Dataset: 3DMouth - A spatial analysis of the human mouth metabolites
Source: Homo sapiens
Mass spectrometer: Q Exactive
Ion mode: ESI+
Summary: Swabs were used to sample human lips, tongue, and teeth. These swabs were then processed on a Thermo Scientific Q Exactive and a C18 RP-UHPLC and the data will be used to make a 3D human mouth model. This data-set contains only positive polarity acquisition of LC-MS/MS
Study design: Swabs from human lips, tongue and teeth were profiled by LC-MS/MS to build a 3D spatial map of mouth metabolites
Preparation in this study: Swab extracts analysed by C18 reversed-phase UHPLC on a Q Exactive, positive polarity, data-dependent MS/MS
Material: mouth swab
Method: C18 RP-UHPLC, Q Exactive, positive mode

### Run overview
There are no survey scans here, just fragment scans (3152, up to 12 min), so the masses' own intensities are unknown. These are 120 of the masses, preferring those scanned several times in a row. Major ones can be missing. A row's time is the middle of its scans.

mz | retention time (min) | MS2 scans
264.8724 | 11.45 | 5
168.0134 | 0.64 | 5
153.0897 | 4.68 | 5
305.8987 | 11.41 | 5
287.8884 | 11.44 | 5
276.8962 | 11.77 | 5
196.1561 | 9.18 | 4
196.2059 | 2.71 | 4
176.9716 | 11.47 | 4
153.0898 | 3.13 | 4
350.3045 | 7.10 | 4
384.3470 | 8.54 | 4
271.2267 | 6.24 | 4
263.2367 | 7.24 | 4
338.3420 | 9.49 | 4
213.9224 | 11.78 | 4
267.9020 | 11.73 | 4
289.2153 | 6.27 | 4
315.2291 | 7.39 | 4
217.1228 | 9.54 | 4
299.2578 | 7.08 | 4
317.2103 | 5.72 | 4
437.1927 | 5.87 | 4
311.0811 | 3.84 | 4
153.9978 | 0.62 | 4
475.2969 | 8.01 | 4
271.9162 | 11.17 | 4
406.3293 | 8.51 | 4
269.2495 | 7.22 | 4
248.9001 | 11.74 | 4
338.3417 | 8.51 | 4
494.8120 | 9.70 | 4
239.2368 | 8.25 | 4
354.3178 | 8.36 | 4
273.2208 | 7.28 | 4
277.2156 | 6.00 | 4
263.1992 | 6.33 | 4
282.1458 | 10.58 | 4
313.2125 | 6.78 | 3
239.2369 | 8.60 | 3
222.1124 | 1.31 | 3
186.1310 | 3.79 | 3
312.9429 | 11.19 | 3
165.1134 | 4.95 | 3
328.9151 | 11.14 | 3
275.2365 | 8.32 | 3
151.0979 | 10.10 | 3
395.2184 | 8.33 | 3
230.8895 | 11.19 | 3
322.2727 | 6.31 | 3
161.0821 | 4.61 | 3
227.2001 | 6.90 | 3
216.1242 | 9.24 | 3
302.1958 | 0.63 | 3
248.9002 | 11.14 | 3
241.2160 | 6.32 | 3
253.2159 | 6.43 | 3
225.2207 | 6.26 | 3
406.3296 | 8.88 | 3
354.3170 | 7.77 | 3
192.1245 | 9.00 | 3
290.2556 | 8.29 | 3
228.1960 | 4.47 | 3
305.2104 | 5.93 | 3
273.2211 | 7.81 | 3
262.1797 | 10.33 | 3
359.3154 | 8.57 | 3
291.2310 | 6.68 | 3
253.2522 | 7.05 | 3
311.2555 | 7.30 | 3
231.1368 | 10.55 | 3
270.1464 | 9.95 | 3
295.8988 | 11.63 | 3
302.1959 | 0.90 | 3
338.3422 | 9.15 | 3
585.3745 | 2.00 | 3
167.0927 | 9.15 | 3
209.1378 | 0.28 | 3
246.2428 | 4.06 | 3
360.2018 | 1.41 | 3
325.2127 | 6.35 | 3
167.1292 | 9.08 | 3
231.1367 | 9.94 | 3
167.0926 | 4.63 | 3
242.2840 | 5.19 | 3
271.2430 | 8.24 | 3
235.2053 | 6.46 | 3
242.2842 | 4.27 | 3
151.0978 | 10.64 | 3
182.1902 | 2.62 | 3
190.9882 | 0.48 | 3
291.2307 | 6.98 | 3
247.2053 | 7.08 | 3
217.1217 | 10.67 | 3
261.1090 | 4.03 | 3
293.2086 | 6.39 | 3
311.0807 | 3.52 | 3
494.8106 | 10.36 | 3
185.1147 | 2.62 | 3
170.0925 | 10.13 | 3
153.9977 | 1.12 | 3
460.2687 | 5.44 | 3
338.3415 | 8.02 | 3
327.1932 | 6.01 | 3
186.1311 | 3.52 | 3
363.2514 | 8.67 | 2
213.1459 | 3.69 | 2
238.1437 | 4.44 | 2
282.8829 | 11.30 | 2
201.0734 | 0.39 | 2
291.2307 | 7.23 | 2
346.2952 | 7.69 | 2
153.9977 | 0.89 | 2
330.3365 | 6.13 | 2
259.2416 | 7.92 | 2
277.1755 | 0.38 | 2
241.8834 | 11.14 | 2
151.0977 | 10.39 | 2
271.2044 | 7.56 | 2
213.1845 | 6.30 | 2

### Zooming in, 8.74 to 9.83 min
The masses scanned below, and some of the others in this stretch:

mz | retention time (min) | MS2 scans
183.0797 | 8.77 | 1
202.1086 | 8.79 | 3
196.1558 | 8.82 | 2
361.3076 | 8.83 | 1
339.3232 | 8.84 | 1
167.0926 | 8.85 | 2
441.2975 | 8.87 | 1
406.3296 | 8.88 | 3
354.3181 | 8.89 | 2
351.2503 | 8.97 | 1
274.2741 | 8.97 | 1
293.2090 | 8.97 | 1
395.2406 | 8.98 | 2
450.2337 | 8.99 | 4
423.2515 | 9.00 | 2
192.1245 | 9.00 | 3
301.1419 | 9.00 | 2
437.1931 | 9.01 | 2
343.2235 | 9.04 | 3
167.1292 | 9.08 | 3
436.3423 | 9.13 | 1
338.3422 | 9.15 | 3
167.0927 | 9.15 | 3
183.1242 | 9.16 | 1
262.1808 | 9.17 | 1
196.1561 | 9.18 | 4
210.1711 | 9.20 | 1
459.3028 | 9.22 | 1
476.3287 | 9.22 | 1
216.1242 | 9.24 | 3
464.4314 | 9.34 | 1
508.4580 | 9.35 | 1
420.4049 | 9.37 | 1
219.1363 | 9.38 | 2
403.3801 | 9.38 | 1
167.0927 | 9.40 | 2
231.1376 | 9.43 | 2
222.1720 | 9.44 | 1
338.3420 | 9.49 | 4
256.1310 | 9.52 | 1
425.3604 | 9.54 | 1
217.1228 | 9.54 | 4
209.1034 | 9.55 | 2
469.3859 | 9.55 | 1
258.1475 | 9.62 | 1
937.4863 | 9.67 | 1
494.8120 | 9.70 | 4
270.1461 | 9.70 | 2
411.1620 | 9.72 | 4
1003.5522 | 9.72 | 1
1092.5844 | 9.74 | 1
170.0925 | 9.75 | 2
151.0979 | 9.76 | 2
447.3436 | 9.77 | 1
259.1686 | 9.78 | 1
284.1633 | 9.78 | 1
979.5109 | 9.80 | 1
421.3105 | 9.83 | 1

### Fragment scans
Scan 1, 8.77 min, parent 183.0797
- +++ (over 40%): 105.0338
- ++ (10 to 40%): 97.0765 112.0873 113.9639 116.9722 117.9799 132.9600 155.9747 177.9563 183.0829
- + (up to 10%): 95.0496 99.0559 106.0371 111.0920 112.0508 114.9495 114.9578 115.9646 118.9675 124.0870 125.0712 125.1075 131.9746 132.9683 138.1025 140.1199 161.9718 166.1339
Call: Likely Benzophenone, O=C(c1ccccc1)c1ccccc1 (C13H10O, [M+H]+).

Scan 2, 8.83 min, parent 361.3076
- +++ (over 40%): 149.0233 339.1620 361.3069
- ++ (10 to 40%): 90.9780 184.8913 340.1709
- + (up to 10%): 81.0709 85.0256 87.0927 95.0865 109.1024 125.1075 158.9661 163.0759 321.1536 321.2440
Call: By mass alone: 125.1075 C7H13N2+, 95.0865 C7H11+, 87.0927 C4H11N2+, 81.0709 C6H9+. No confident formula. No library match.

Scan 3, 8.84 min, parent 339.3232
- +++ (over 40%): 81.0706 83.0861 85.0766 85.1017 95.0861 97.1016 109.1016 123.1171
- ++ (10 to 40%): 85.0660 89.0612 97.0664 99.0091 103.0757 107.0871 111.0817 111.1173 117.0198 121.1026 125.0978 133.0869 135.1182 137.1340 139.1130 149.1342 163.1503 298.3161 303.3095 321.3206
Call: By mass alone: 139.1130 C9H15O+, 133.0869 C6H13O3+, 123.1171 C9H15+, 111.1173 C8H15+, 109.1016 C8H13+, 103.0757 C5H11O2+, 97.1016 C7H13+, 95.0861 C7H11+, 85.1017 C6H13+, 85.0766 C4H9N2+, 83.0861 C6H11+, 81.0706 C6H9+. No confident formula. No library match.

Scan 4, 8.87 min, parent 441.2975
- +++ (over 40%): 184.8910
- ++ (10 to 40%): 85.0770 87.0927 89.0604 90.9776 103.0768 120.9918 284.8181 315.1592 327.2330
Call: By mass alone: 89.0604 C4H9O2+, 87.0927 C4H11N2+, 85.0770 C4H9N2+. Possible markers: 89.0604 (polyethylene glycol unit). No confident formula. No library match.

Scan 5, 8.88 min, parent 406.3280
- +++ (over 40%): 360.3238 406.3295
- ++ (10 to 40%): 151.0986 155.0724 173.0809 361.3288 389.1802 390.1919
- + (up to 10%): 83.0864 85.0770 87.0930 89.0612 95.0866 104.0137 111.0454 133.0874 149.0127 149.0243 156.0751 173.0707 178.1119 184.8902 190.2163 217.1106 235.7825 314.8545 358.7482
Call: The ion is C23H45NNaO3+. Another ion of the same compound would help confirm this.

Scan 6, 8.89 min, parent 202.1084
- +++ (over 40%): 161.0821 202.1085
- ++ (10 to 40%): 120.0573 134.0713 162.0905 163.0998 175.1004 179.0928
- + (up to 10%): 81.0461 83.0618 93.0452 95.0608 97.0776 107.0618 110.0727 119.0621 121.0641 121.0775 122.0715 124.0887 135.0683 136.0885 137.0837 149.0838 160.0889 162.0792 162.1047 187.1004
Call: Best ion formula, uncertain: C10H12N5+. Another ion of the same compound would help confirm this.
Peak assignments:
- 202.1085 = C10H12N5+ precursor
- 162.0905 = C8H10N4+•
- 161.0821 = C8H9N4+ loss of C2H3N
- 149.0838 = C7H9N4+ loss of C3H3N
- 134.0713 = C7H8N3+ loss of C3H4N2
- 122.0715 = C6H8N3+ loss of C4H4N2
- 121.0775 = C7H9N2+ loss of C3H3N3
- 110.0727 = C5H8N3+ loss of C5H4N2
- 107.0618 = C6H7N2+ loss of C4H5N3
- 95.0608 = C5H7N2+ loss of C5H5N3
- 93.0452 = C5H5N2+ loss of C5H7N3

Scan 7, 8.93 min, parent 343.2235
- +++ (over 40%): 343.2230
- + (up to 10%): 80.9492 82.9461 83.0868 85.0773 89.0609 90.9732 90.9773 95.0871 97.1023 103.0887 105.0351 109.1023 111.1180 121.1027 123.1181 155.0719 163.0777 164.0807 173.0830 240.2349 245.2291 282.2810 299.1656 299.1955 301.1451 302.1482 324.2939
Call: By mass alone: 173.0830 C9H9N4+, 109.1023 C8H13+. No confident formula. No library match.

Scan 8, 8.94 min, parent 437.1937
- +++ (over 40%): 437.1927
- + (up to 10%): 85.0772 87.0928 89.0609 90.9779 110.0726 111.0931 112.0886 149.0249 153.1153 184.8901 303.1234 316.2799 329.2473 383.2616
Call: Best ion formula, uncertain: C24H30NaO6+. The call may need more than this one scan.

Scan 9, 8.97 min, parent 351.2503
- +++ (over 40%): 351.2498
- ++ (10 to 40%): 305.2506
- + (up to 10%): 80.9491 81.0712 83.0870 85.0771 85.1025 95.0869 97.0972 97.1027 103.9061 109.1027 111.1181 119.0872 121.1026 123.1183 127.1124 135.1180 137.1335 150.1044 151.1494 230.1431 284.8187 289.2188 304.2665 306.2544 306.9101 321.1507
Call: By mass alone: 151.1494 C11H19+, 137.1335 C10H17+, 135.1180 C10H15+. No confident formula. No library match.

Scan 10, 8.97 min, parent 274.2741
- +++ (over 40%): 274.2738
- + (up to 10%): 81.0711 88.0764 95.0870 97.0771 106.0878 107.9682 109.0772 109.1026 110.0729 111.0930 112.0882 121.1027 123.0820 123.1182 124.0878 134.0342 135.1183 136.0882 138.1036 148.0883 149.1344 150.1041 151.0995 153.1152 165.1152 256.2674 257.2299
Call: Best ion formula, uncertain: C16H36NO2+.

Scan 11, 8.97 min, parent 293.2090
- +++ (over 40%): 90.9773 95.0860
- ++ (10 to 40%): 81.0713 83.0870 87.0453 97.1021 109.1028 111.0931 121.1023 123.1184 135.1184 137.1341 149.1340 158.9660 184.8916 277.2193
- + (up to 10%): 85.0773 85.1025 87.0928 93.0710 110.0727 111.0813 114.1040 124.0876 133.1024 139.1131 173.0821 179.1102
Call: By mass alone: 124.0876 C6H10N3+, 111.0813 C7H11O+, 97.1021 C7H13+, 95.0860 C7H11+. No confident formula. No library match.

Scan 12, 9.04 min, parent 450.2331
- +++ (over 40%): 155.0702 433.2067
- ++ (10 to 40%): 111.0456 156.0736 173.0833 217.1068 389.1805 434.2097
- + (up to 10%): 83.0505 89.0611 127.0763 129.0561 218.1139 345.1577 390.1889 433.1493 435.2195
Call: Tentatively Lactone G (AA-DEG), O=C1CCCCC(=O)OCCOCCO1 (C10H16O5, [2M+NH4]+). Another ion of the same compound would help confirm this.
Peak assignments:
- 433.2067 = C20H33O10+ loss of NH3
- 389.1805 = C18H29O9+ loss of C2H7NO
- 173.0833 = C11H11NO+•
- 155.0702 = C8H11O3+
- 129.0561 = C6H9O3+

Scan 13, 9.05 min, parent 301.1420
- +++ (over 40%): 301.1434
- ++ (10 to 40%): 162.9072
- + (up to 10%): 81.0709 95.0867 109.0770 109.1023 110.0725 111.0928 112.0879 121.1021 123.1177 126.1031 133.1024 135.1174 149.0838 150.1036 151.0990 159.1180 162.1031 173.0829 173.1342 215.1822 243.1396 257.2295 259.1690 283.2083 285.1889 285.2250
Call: Best ion formula, uncertain: C16H22NaO4+. This scan alone may not settle the call.

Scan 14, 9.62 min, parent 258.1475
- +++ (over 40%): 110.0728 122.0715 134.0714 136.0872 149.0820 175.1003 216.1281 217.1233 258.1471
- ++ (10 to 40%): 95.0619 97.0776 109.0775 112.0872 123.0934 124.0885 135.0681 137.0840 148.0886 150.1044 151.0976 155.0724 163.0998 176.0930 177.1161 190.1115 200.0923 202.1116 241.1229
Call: Precursor loses NH3 to 241.1229. By mass alone: 136.0872 C7H10N3+, 122.0715 C6H8N3+, 112.0872 C5H10N3+. No confident formula. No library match.

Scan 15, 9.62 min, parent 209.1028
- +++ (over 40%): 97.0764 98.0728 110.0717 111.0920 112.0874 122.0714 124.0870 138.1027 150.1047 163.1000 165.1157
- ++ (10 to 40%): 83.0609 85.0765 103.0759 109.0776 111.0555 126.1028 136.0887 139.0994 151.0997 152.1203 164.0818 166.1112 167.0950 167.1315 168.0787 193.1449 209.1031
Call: Best ion formula, uncertain: C9H13N4O2+.
Peak assignments:
- 209.1031 = C9H13N4O2+ precursor
- 164.0818 = C8H10N3O+ loss of CH3NO
- 138.1027 = C7H12N3+ loss of C2HNO2
- 126.1028 = C6H12N3+ loss of C3HNO2
- 124.0870 = C6H10N3+ loss of C3H3NO2
- 122.0714 = C6H8N3+ loss of C3H5NO2
- 112.0874 = C5H10N3+ loss of C4H3NO2
- 111.0920 = C6H11N2+ loss of C3H2N2O2
- 111.0555 = C5H7N2O+ loss of C4H6N2O
- 110.0717 = C5H8N3+ loss of C4H5NO2
- 103.0759 = C5H11O2+ loss of C4H2N4
- 97.0764 = C5H9N2+ loss of C4H4N2O2
- 85.0765 = C4H9N2+ loss of C5H4N2O2
- 83.0609 = C4H7N2+ loss of C5H6N2O2

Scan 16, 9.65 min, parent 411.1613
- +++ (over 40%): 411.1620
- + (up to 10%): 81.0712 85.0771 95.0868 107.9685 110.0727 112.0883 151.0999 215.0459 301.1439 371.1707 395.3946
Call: Best ion formula, uncertain: C18H28NaO9+. Another ion of the same compound would help confirm this.
Peak assignments:
- 411.1620 = C18H28NaO9+ precursor
- 95.0868 = C7H11+

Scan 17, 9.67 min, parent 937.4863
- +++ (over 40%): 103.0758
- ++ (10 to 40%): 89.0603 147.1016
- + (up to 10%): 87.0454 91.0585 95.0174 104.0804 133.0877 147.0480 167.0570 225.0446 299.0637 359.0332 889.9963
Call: By mass alone: 103.0758 C5H11O2+, 89.0603 C4H9O2+. No confident formula. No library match.

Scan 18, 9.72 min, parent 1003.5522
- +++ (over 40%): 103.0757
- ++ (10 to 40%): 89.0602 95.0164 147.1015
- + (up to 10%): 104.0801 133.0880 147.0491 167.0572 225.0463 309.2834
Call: By mass alone: 103.0757 C5H11O2+, 89.0602 C4H9O2+. No confident formula. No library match.

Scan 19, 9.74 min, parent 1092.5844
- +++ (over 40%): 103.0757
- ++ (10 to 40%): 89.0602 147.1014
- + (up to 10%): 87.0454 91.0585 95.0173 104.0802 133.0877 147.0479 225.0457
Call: By mass alone: 103.0757 C5H11O2+, 89.0602 C4H9O2+. No confident formula. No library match.

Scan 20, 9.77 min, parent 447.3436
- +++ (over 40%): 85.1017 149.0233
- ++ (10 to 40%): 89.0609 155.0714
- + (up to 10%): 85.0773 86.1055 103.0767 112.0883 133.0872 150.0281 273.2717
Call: By mass alone: 155.0714 C8H11O3+, 85.1017 C6H13+. No confident formula. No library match.

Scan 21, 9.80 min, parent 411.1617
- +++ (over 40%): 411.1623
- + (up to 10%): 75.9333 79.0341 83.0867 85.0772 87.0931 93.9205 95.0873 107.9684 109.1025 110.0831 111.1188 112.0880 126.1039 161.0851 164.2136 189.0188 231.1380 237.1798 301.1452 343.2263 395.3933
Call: Best ion formula, uncertain: C18H28NaO9+. Another ion of the same compound would help confirm this.

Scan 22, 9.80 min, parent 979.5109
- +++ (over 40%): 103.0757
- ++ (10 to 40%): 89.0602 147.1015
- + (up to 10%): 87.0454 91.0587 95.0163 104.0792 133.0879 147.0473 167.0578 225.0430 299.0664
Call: By mass alone: 103.0757 C5H11O2+, 89.0602 C4H9O2+. No confident formula. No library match.

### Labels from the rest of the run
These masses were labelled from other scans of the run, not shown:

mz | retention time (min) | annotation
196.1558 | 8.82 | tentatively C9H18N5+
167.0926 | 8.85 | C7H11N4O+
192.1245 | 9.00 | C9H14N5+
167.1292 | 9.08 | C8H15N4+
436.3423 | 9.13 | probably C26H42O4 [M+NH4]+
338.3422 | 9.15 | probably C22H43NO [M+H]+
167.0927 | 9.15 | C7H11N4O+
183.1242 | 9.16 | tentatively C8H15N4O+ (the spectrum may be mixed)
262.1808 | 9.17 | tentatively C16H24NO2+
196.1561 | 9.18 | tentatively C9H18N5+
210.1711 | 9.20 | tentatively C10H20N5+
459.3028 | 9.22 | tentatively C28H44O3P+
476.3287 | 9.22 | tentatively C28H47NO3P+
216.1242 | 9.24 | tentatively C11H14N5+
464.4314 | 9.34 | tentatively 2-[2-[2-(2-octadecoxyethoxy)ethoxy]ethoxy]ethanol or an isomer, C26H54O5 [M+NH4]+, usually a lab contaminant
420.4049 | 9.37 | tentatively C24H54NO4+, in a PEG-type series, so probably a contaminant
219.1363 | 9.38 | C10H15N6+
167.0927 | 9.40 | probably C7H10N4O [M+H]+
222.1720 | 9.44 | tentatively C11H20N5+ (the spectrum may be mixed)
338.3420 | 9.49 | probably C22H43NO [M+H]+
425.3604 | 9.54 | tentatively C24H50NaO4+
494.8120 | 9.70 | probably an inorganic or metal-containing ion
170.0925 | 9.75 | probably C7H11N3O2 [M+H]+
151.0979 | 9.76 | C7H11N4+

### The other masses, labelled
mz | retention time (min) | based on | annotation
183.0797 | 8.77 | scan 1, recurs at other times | likely Benzophenone, C13H10O [M+H]+, usually a lab contaminant (perhaps background, or a peak's tail)
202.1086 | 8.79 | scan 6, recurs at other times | tentatively C10H12N5+ (perhaps background, or a peak's tail)
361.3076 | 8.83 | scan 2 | no label
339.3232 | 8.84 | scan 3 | no label
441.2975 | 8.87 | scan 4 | no label
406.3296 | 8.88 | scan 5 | probably C23H45NNaO3+
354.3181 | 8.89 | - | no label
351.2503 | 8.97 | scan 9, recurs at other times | no label (perhaps background, or a peak's tail)
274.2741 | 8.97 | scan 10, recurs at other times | tentatively C16H36NO2+ (perhaps background, or a peak's tail)
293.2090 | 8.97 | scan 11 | no label
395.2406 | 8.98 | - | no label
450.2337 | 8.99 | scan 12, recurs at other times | tentatively Lactone G (AA-DEG), C10H16O5 [2M+NH4]+, usually a lab contaminant (perhaps background, or a peak's tail)
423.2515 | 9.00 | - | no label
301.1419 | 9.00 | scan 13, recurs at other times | tentatively C16H22NaO4+ (perhaps background, or a peak's tail)
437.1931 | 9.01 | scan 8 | tentatively C24H30NaO6+
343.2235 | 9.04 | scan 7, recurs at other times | no label (perhaps background, or a peak's tail)
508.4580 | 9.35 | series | likely a PEG-type polymer or detergent, in a series 44.026 Da apart in neutral mass
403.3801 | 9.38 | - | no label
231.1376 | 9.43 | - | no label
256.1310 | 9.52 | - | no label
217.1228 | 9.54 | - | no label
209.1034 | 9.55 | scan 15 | tentatively C9H13N4O2+
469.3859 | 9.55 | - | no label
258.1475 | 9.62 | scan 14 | no label
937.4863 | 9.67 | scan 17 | no label
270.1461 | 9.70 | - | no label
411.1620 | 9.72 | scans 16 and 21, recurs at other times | tentatively C18H28NaO9+ (perhaps background, or a peak's tail)
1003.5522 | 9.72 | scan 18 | no label
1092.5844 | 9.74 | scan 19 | no label
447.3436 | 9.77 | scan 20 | no label
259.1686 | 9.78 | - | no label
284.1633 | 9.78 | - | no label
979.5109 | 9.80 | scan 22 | no label
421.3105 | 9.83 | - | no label